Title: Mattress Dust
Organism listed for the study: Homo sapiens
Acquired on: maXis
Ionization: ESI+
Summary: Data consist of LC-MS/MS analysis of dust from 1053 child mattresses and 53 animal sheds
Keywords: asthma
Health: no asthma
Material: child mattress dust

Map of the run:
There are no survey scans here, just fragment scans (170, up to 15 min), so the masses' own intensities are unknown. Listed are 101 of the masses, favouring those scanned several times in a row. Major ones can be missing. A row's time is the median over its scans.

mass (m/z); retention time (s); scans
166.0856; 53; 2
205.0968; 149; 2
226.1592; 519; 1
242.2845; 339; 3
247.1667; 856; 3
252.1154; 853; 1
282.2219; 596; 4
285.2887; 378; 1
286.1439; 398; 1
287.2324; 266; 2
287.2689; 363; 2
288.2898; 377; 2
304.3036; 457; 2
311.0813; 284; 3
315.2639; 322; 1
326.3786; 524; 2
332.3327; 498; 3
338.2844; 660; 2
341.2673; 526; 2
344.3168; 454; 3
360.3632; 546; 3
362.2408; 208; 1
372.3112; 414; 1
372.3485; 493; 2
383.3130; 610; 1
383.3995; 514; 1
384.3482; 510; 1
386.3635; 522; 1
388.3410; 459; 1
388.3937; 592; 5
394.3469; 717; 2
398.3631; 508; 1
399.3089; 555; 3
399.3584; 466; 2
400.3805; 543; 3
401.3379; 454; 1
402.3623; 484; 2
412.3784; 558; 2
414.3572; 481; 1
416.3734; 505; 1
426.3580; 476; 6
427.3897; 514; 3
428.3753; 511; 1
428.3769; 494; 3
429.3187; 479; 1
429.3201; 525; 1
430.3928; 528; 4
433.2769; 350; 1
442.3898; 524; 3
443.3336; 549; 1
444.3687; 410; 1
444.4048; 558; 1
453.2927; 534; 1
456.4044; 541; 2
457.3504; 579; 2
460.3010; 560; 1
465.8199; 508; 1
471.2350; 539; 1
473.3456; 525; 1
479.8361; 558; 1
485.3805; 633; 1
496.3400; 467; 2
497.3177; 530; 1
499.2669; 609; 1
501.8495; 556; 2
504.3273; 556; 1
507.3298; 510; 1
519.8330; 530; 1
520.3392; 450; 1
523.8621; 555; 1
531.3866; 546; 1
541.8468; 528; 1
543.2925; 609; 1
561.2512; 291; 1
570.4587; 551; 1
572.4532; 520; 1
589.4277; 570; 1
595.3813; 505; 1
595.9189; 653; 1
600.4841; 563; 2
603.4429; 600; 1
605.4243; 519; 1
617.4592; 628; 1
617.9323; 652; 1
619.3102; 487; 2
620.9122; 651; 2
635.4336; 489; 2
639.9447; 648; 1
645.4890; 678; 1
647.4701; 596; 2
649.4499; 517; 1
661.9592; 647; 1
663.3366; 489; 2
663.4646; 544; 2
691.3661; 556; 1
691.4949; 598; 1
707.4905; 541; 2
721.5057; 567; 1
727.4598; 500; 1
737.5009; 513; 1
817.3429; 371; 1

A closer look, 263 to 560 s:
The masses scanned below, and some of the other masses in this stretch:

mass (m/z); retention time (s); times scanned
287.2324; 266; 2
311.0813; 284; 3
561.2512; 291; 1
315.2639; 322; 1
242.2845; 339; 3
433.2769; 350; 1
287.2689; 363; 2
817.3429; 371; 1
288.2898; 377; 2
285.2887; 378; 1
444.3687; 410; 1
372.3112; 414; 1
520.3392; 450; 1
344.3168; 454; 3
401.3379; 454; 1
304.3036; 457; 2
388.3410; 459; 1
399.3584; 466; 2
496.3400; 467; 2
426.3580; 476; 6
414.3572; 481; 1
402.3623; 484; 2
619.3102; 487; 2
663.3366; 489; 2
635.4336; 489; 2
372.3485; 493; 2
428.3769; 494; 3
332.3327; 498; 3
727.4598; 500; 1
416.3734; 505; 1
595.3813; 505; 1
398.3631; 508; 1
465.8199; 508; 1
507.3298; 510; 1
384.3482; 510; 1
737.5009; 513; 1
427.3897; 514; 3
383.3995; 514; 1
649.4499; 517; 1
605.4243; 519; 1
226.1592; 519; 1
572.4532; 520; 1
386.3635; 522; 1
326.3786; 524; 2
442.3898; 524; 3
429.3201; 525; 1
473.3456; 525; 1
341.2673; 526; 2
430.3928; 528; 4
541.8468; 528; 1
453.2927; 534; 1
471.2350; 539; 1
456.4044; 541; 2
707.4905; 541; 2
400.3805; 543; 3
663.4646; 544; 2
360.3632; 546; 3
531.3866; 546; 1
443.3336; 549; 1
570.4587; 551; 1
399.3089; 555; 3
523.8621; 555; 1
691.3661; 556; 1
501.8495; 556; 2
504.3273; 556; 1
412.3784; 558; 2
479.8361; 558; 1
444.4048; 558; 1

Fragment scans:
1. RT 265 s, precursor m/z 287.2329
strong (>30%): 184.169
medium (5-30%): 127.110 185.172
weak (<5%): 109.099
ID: Likely carboxymethyl-dimethyl-[3-(octanoylamino)propyl]azanium, CCCCCCCC(=O)NCCC[N+](C)(C)CC(=O)[O-] (C15H30N2O3, [M+H]+). (p = 0.82).
Assigned peaks:
m/z 109.099 C8H13+
m/z 127.110 C8H15O+ (piece *C(=O)CCCCCCC)
m/z 184.169 C11H22NO+ (piece *CCCNC(=O)CCCCCCC)
Candidates for C15H30N2O3 [M+H]+, with the chance of each:
carboxymethyl-dimethyl-[3-(octanoylamino)propyl]azanium, CCCCCCCC(=O)NCCC[N+](C)(C)CC(=O)[O-], p=0.82
something else, p=0.18

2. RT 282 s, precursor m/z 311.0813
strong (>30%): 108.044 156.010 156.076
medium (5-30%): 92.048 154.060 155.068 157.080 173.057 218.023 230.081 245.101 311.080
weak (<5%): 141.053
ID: Likely Sulfadimethoxine, COc1cc(NS(=O)(=O)c2ccc(N)cc2)nc(OC)n1 (C12H14N4O4S, [M+H]+). (p = 0.79). Likely class: Benzene and substituted derivatives.
Assigned peaks:
m/z 92.048 C6H6N+ (piece *c1ccc(N)cc1)
m/z 108.044 C6H6NO+
m/z 154.060 C6H8N3O2+ (piece *Nc1cc(OC)nc(OC)n1)
m/z 156.010 C6H6NO2S+ (piece *S(=O)(=O)c1ccc(N)cc1)
m/z 156.076 C6H10N3O2+ (piece *Nc1cc(OC)nc(OC)n1)
m/z 218.023 C6H8N3O4S+ (piece *S(=O)(=O)Nc1cc(OC)nc(OC)n1)
m/z 245.101 C12H13N4O2+
m/z 311.080 C12H15N4O4S+ (precursor)
Candidates for C12H14N4O4S [M+H]+, with the chance of each:
Sulfadimethoxine, COc1cc(NS(=O)(=O)c2ccc(N)cc2)nc(OC)n1, p=0.79
sulphamoprine, COc1cc(OC)nc(NS(=O)(=O)c2ccc(N)cc2)n1, p=0.09
Sulfadoxine, COc1ncnc(NS(=O)(=O)c2ccc(N)cc2)c1OC, p=0.05
something else, p=0.07

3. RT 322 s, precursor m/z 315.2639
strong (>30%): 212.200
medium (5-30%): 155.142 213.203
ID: [M+H]+ of C17H34N2O3; best candidate, uncertain: 2-[3-(decanoylamino)propyl-dimethylazaniumyl]acetate, CCCCCCCCCC(=O)NCCC[N+](C)(C)CC(=O)[O-]. (p = 0.54).
Assigned peaks:
m/z 155.142 C10H19O+
m/z 212.200 C13H26NO+
Candidates for C17H34N2O3 [M+H]+, with the chance of each:
2-[3-(decanoylamino)propyl-dimethylazaniumyl]acetate, CCCCCCCCCC(=O)NCCC[N+](C)(C)CC(=O)[O-], p=0.54
something else, p=0.46

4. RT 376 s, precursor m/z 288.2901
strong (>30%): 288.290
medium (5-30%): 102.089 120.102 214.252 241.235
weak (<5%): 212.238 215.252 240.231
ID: Tentatively 2,3-dihydroxypropyl-dodecyl-dimethylazanium, CCCCCCCCCCCC[N+](C)(C)CC(O)CO or a related isomer (C17H38NO2, [M]+). (p = 0.66).
Assigned peaks:
m/z 120.102 C5H14NO2+
m/z 212.238 C14H30N+
m/z 214.252 C14H32N+
m/z 240.231 C15H30NO+
m/z 288.290 C17H38NO2+ (precursor)

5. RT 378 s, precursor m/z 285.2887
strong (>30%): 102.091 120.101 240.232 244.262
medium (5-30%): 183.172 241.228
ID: Best ion formula, uncertain: C17H37N2O+. (p = 0.61).
Assigned peaks:
m/z 102.091 C5H12NO+
m/z 240.232 C15H30NO+
m/z 241.228 C14H29N2O+
m/z 244.262 C15H34NO+

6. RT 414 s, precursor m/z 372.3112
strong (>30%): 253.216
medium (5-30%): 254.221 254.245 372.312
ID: Best ion formula, uncertain: C21H42NO4+. (p = 0.64).
Assigned peaks:
m/z 253.216 C16H29O2+
m/z 254.245 C16H32NO+
m/z 372.312 C21H42NO4+ (precursor)
Candidates for C21H42NO4 [M]+, with the chance of each:
CCCCCCCCCCCC(CC(=O)OCC[N+](C)(C)C)OC(C)=O (in silico), p=0.11
something else, p=0.89

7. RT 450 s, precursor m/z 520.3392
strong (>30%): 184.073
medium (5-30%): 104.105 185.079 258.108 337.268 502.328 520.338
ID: Likely formula C26H50NO7P ([M+H]+, ion C26H51NO7P+). (p = 0.98). Likely class: Glycerophospholipids.
Assigned peaks:
m/z 104.105 C5H14NO+
m/z 184.073 C5H15NO4P+
m/z 258.108 C8H21NO6P+
m/z 502.328 C26H49NO6P+
m/z 520.338 C26H51NO7P+ (precursor)

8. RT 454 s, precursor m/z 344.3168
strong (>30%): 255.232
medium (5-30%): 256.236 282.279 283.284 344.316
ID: Best ion formula, uncertain: C20H42NO3+. (p = 0.74).
Assigned peaks:
m/z 255.232 C16H31O2+
m/z 282.279 C18H36NO+
m/z 344.316 C20H42NO3+ (precursor)

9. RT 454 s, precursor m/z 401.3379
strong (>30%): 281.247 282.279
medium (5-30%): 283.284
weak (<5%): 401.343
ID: Tentatively CCCCCCCCCCCCCCCC(=O)NCCN(CCO)CC(=O)O or a related isomer (C22H44N2O4, [M+H]+). (p = 0.62). Likely class: Carboxylic acids and derivatives.
Assigned peaks:
m/z 281.247 C18H33O2+
m/z 282.279 C18H36NO+

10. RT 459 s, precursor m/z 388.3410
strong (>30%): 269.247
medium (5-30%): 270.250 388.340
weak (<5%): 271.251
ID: Likely formula C22H46NO4 ([M]+, ion C22H46NO4+). (p = 0.73).
Assigned peaks:
m/z 269.247 C17H33O2+
m/z 388.340 C22H46NO4+ (precursor)
Candidates for C22H46NO4 [M]+, with the chance of each:
CCCCCCCCCCCCCCC(=O)OCC[N+](C)(CCO)CCO (in silico), p=0.14
CCCCCCCCCCCCCC(=O)OCCC[N+](C)(CCO)CCO (in silico), p=0.03
something else, p=0.83

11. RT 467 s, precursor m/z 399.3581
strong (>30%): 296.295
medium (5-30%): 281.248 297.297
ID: [M+H]+ of C23H46N2O3; probably pendecamaine, CCCCCCCCCCCCCCCC(=O)NCCC[N+](C)(C)CC(=O)[O-] or a near isomer. (p = 0.80). Likely class: Carboxylic acids and derivatives.
Assigned peaks:
m/z 281.248 C18H33O2+
m/z 296.295 C19H38NO+

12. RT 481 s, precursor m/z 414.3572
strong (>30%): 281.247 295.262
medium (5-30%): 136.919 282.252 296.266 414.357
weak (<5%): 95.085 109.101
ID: Best ion formula, uncertain: C24H48NO4+. (p = 0.66).
Assigned peaks:
m/z 95.085 C7H11+
m/z 109.101 C8H13+
m/z 281.247 C18H33O2+
m/z 295.262 C19H35O2+
m/z 414.357 C24H48NO4+ (precursor)
Candidates for C24H48NO4 [M]+, with the chance of each:
2-(3-acetyloxyheptadecanoyloxy)ethyl-trimethylazanium, CCCCCCCCCCCCCCC(CC(=O)OCC[N+](C)(C)C)OC(C)=O, p=0.13
CCCCCCCCCCCCCC(CC(=O)OCC[N+](C)(C)C)OC(=O)CC, p=0.05
something else, p=0.82

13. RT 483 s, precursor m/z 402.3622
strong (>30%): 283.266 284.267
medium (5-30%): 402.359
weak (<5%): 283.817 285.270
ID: Tentatively 2-hexadecanoyloxyethyl-bis(2-hydroxyethyl)-methylazanium, CCCCCCCCCCCCCCCC(=O)OCC[N+](C)(CCO)CCO or a related isomer (C23H48NO4, [M]+). (p = 0.70).
Assigned peaks:
m/z 283.266 C18H35O2+
m/z 402.359 C23H48NO4+ (precursor)

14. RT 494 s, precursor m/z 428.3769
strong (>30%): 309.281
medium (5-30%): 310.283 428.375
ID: Tentatively CCCCCCCCC=CCCCCCCCC(=O)OCC[N+](C)(CCO)CCO or a related isomer (C25H50NO4, [M]+). (p = 0.59).
Assigned peaks:
m/z 309.281 C20H37O2+
m/z 428.375 C25H50NO4+ (precursor)

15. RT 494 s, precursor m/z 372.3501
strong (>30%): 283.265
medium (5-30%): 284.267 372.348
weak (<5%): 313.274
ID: Tentatively 2-hexadecanoyloxyethyl-(2-hydroxyethyl)-dimethylazanium, CCCCCCCCCCCCCCCC(=O)OCC[N+](C)(C)CCO or a related isomer (C22H46NO3, [M]+). (p = 0.63). Likely class: Organonitrogen compounds.
Assigned peaks:
m/z 283.265 C18H35O2+
m/z 313.274 C19H37O3+
m/z 372.348 C22H46NO3+ (precursor)

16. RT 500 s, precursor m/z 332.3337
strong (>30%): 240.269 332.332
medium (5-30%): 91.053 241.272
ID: Tentatively Benzyl-dimethyl-tetradecylammonium, CCCCCCCCCCCCCC[N+](C)(C)Cc1ccccc1 or a related isomer (C23H42N, [M]+). (p = 0.65).
Assigned peaks:
m/z 91.053 C7H7+
m/z 240.269 C16H34N+
m/z 332.332 C23H42N+ (precursor)
Candidates, with the chance of each:
Benzyl-dimethyl-tetradecylammonium, CCCCCCCCCCCCCC[N+](C)(C)Cc1ccccc1 as [M]+, p=0.36
N-benzylhexadecan-1-amine, CCCCCCCCCCCCCCCCNCc1ccccc1 as [M+H]+, p=0.03
something else, p=0.61

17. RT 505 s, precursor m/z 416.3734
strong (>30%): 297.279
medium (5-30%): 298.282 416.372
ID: Best ion formula, uncertain: C24H50NO4+. (p = 0.75).
Assigned peaks:
m/z 297.279 C19H37O2+
m/z 416.372 C24H50NO4+ (precursor)
Candidates for C24H50NO4 [M]+, with the chance of each:
CCCCCCCCCCCCCCCCC(=O)OCC[N+](C)(CCO)CCO (in silico), p=0.11
something else, p=0.89

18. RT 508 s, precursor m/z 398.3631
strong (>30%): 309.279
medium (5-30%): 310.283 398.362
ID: Tentatively CCCCCCCCC=CCCCCCCCC(=O)OCC[N+](C)(C)CCO or a related isomer (C24H48NO3, [M]+). (p = 0.58). Likely class: Fatty Acyls.
Assigned peaks:
m/z 309.279 C20H37O2+
m/z 398.362 C24H48NO3+ (precursor)

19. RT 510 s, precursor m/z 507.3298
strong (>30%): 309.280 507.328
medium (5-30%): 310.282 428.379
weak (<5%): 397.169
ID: Tentatively CCCCCCCC(=O)OC1CCC2(C)OC2C(O)C2=C(C)C(=O)OC2(OC)CC(C)=CCCC1C or a related isomer (C29H46O7, [M+H]+). A better scan would help confirm this. (p = 0.60).
Assigned peaks:
m/z 309.280 C20H37O2+
m/z 507.328 C29H47O7+ (precursor)
Candidates for C29H46O7 [M+H]+, with the chance of each:
CCCCCCCC(=O)OC1CCC2(C)OC2C(O)C2=C(C)C(=O)OC2(OC)CC(C)=CCCC1C, p=0.41
something else, p=0.59

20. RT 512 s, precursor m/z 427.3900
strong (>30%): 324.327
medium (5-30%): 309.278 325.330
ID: Tentatively carboxymethyl-dimethyl-[3-(octadecanoylamino)propyl]azanium, CCCCCCCCCCCCCCCCCC(=O)NCCC[N+](C)(C)CC(=O)[O-] or a related isomer (C25H50N2O3, [M+H]+). (p = 0.69).
Assigned peaks:
m/z 309.278 C20H37O2+
m/z 324.327 C21H42NO+

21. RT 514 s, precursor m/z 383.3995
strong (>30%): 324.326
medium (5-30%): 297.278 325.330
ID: Tentatively trimethyl-[3-(octadecanoylamino)propyl]azanium, CCCCCCCCCCCCCCCCCC(=O)NCCC[N+](C)(C)C or a related isomer (C24H51N2O, [M]+). (p = 0.51). Likely class: Fatty Acyls.
Assigned peaks:
m/z 324.326 C21H42NO+
Candidates for C24H51N2O [M]+, with the chance of each:
trimethyl-[3-(octadecanoylamino)propyl]azanium, CCCCCCCCCCCCCCCCCC(=O)NCCC[N+](C)(C)C, p=0.42
trimethyl-[2-[methyl(octadecanoyl)amino]ethyl]azanium, CCCCCCCCCCCCCCCCCC(=O)N(C)CC[N+](C)(C)C, p=0.04
something else, p=0.54

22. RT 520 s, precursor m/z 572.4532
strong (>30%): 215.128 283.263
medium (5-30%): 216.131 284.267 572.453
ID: Best ion formula, uncertain: C32H62NO7+. (p = 0.67).
Assigned peaks:
m/z 215.128 C11H19O4+
m/z 283.263 C18H35O2+
m/z 572.453 C32H62NO7+ (precursor)
Candidates for C32H62NO7 [M]+, with the chance of each:
CCCCCCCCCCCCCCCC(=O)OCC[N+](C)(CCO)CCOC(=O)CCCCCCCC(=O)O (in silico), p=0.14
something else, p=0.86

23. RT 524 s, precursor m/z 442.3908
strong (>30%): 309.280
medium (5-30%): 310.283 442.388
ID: Best ion formula, uncertain: C26H52NO4+. A better scan would help confirm this. (p = 0.87).
Assigned peaks:
m/z 309.280 C20H37O2+
m/z 442.388 C26H52NO4+ (precursor)

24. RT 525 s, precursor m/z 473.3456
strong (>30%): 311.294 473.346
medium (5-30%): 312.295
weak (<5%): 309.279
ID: Likely formula C24H50O7 ([M+Na]+, ion C24H50NaO7+). Another ion of the same compound would help confirm this. (p = 0.90).
Assigned peaks:
m/z 309.279 C18H38NaO2+
m/z 311.294 C20H39O2+
m/z 473.346 C24H50NaO7+ (precursor)

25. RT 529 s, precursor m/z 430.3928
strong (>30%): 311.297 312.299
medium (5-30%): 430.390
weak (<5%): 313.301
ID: Tentatively bis(2-hydroxyethyl)-methyl-(2-octadecanoyloxyethyl)azanium, CCCCCCCCCCCCCCCCCC(=O)OCC[N+](C)(CCO)CCO or a related isomer (C25H52NO4, [M]+). (p = 0.62).
Assigned peaks:
m/z 311.297 C20H39O2+
m/z 430.390 C25H52NO4+ (precursor)

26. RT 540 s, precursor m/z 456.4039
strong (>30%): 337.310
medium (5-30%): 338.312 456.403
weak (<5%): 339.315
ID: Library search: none. Formula candidates: C27H54NO4+ 0.53.

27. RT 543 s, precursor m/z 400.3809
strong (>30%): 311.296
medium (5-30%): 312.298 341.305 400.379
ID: Tentatively 2-hydroxyethyl-dimethyl-(2-octadecanoyloxyethyl)azanium, CCCCCCCCCCCCCCCCCC(=O)OCC[N+](C)(C)CCO or a related isomer (C24H50NO3, [M]+). (p = 0.59).
Assigned peaks:
m/z 311.296 C20H39O2+
m/z 341.305 C21H41O3+
m/z 400.379 C24H50NO3+ (precursor)

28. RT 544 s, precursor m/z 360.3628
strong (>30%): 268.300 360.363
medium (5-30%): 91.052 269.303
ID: [M]+ of C25H46N; probably Cetalkonium, CCCCCCCCCCCCCCCC[N+](C)(C)Cc1ccccc1 or a near isomer. (p = 0.83).
Assigned peaks:
m/z 91.052 C7H7+
m/z 268.300 C18H38N+
m/z 360.363 C25H46N+ (precursor)

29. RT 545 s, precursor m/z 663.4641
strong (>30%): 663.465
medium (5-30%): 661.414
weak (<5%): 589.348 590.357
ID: Best ion formula, uncertain: C33H68NaO11+. Another ion of the same compound would help confirm this.

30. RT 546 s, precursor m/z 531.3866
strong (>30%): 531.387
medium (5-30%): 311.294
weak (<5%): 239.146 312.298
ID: Best ion formula, uncertain: C27H56NaO8+. Another ion of the same compound would help confirm this. (p = 0.74).
Assigned peaks:
m/z 239.146 C10H23O6+
m/z 311.294 C20H39O2+
m/z 531.387 C27H56NaO8+ (precursor)

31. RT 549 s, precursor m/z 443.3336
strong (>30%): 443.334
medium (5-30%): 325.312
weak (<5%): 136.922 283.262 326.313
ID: Likely formula C23H48O6 ([M+Na]+, ion C23H48NaO6+). (p = 0.86). Likely class: Organooxygen compounds. Another ion of the same compound would help confirm this.
Assigned peaks:
m/z 283.262 C18H35O2+
m/z 325.312 C21H41O2+
m/z 443.334 C23H48NaO6+ (precursor)

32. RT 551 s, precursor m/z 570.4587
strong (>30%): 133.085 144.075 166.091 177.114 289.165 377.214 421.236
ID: Composition C29H64NO9+; not identified further. (p = 0.97). Likely class: Organooxygen compounds. A better scan would help confirm this.
Assigned peaks:
m/z 133.085 C6H13O3+
m/z 289.165 C14H25O6+

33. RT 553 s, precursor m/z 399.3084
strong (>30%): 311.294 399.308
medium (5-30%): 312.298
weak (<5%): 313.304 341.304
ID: Tentatively 2-[2-[2-(2-tridecan-7-yloxyethoxy)ethoxy]ethoxy]ethanol, CCCCCCC(CCCCCC)OCCOCCOCCOCCO or a related isomer (C21H44O5, [M+Na]+). (p = 0.52). Likely class: Organooxygen compounds. Another ion of the same compound would help confirm this.
Assigned peaks:
m/z 311.294 C20H39O2+
m/z 341.304 C21H41O3+
m/z 399.308 C21H44NaO5+ (precursor)

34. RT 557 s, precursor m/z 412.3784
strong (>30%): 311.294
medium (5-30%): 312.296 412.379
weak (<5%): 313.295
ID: Best ion formula, uncertain: C25H50NO3+. (p = 0.74).
Assigned peaks:
m/z 311.294 C20H39O2+
m/z 412.379 C25H50NO3+ (precursor)
Candidates for C25H50NO3 [M]+, with the chance of each:
2-(4-methylmorpholin-4-ium-4-yl)ethyl octadecanoate, CCCCCCCCCCCCCCCCCC(=O)OCC[N+]1(C)CCOCC1, p=0.24
something else, p=0.76

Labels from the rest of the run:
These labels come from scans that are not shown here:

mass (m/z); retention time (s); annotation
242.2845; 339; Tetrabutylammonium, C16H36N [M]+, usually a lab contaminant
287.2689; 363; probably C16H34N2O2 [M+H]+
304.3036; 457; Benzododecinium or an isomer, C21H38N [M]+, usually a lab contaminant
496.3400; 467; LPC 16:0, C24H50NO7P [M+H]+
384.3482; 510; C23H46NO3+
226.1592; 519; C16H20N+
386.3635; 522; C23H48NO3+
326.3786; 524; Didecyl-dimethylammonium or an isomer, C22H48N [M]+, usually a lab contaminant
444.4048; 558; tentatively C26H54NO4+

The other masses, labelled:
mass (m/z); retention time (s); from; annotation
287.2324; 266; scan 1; likely carboxymethyl-dimethyl-[3-(octanoylamino)propyl]azanium, C15H30N2O3 [M+H]+, usually a lab contaminant
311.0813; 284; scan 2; likely Sulfadimethoxine, C12H14N4O4S [M+H]+, often an added standard
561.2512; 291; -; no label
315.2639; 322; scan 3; tentatively 2-[3-(decanoylamino)propyl-dimethylazaniumyl]acetate, C17H34N2O3 [M+H]+, usually a lab contaminant
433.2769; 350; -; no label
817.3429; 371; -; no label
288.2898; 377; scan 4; tentatively 2,3-dihydroxypropyl-dodecyl-dimethylazanium or an isomer, C17H38NO2 [M]+, usually a lab contaminant
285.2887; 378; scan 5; tentatively C17H37N2O+
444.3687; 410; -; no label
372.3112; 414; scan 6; tentatively C21H42NO4+
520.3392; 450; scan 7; probably C26H50NO7P [M+H]+
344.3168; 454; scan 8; tentatively C20H42NO3+
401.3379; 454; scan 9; tentatively CCCCCCCCCCCCCCCC(=O)NCCN(CCO)CC(=O)O or an isomer, C22H44N2O4 [M+H]+, usually a lab contaminant
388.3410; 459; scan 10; probably C22H46NO4 [M]+
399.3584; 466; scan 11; likely pendecamaine or an isomer, C23H46N2O3 [M+H]+, usually a lab contaminant
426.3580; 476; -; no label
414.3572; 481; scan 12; tentatively C24H48NO4+
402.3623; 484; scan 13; tentatively 2-hexadecanoyloxyethyl-bis(2-hydroxyethyl)-methylazanium or an isomer, C23H48NO4 [M]+, usually a lab contaminant
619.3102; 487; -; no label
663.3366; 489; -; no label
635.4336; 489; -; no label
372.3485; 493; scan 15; tentatively 2-hexadecanoyloxyethyl-(2-hydroxyethyl)-dimethylazanium or an isomer, C22H46NO3 [M]+
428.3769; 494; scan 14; tentatively CCCCCCCCC=CCCCCCCCC(=O)OCC[N+](C)(CCO)CCO or an isomer, C25H50NO4 [M]+, usually a lab contaminant
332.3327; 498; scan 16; tentatively Benzyl-dimethyl-tetradecylammonium or an isomer, C23H42N [M]+, usually a lab contaminant
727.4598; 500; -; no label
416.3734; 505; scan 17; tentatively C24H50NO4+
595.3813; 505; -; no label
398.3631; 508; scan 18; tentatively CCCCCCCCC=CCCCCCCCC(=O)OCC[N+](C)(C)CCO or an isomer, C24H48NO3 [M]+, usually a lab contaminant
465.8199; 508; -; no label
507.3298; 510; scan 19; tentatively CCCCCCCC(=O)OC1CCC2(C)OC2C(O)C2=C(C)C(=O)OC2(OC)CC(C)=CCCC1C or an isomer, C29H46O7 [M+H]+
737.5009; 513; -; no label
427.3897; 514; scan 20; tentatively carboxymethyl-dimethyl-[3-(octadecanoylamino)propyl]azanium or an isomer, C25H50N2O3 [M+H]+, usually a lab contaminant
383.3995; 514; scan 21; tentatively trimethyl-[3-(octadecanoylamino)propyl]azanium or an isomer, C24H51N2O [M]+
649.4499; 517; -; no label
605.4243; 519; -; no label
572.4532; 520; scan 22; tentatively C32H62NO7+
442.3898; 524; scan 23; tentatively C26H52NO4+
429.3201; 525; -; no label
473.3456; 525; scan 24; probably C24H50O7 [M+Na]+
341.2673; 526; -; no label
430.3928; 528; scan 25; tentatively bis(2-hydroxyethyl)-methyl-(2-octadecanoyloxyethyl)azanium or an isomer, C25H52NO4 [M]+, usually a lab contaminant
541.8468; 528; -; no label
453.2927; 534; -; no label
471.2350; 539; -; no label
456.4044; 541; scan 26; no label
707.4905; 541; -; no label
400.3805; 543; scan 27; tentatively 2-hydroxyethyl-dimethyl-(2-octadecanoyloxyethyl)azanium or an isomer, C24H50NO3 [M]+, usually a lab contaminant
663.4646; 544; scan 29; tentatively C33H68NaO11+
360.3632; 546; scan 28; likely Cetalkonium or an isomer, C25H46N [M]+, usually a lab contaminant
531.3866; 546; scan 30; tentatively C27H56NaO8+
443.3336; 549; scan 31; probably C23H48O6 [M+Na]+
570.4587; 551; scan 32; probably C29H64NO9+
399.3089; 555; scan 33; tentatively 2-[2-[2-(2-tridecan-7-yloxyethoxy)ethoxy]ethoxy]ethanol or an isomer, C21H44O5 [M+Na]+, usually a lab contaminant
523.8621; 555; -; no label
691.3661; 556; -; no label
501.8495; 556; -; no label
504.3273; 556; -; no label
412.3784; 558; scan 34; tentatively C25H50NO3+
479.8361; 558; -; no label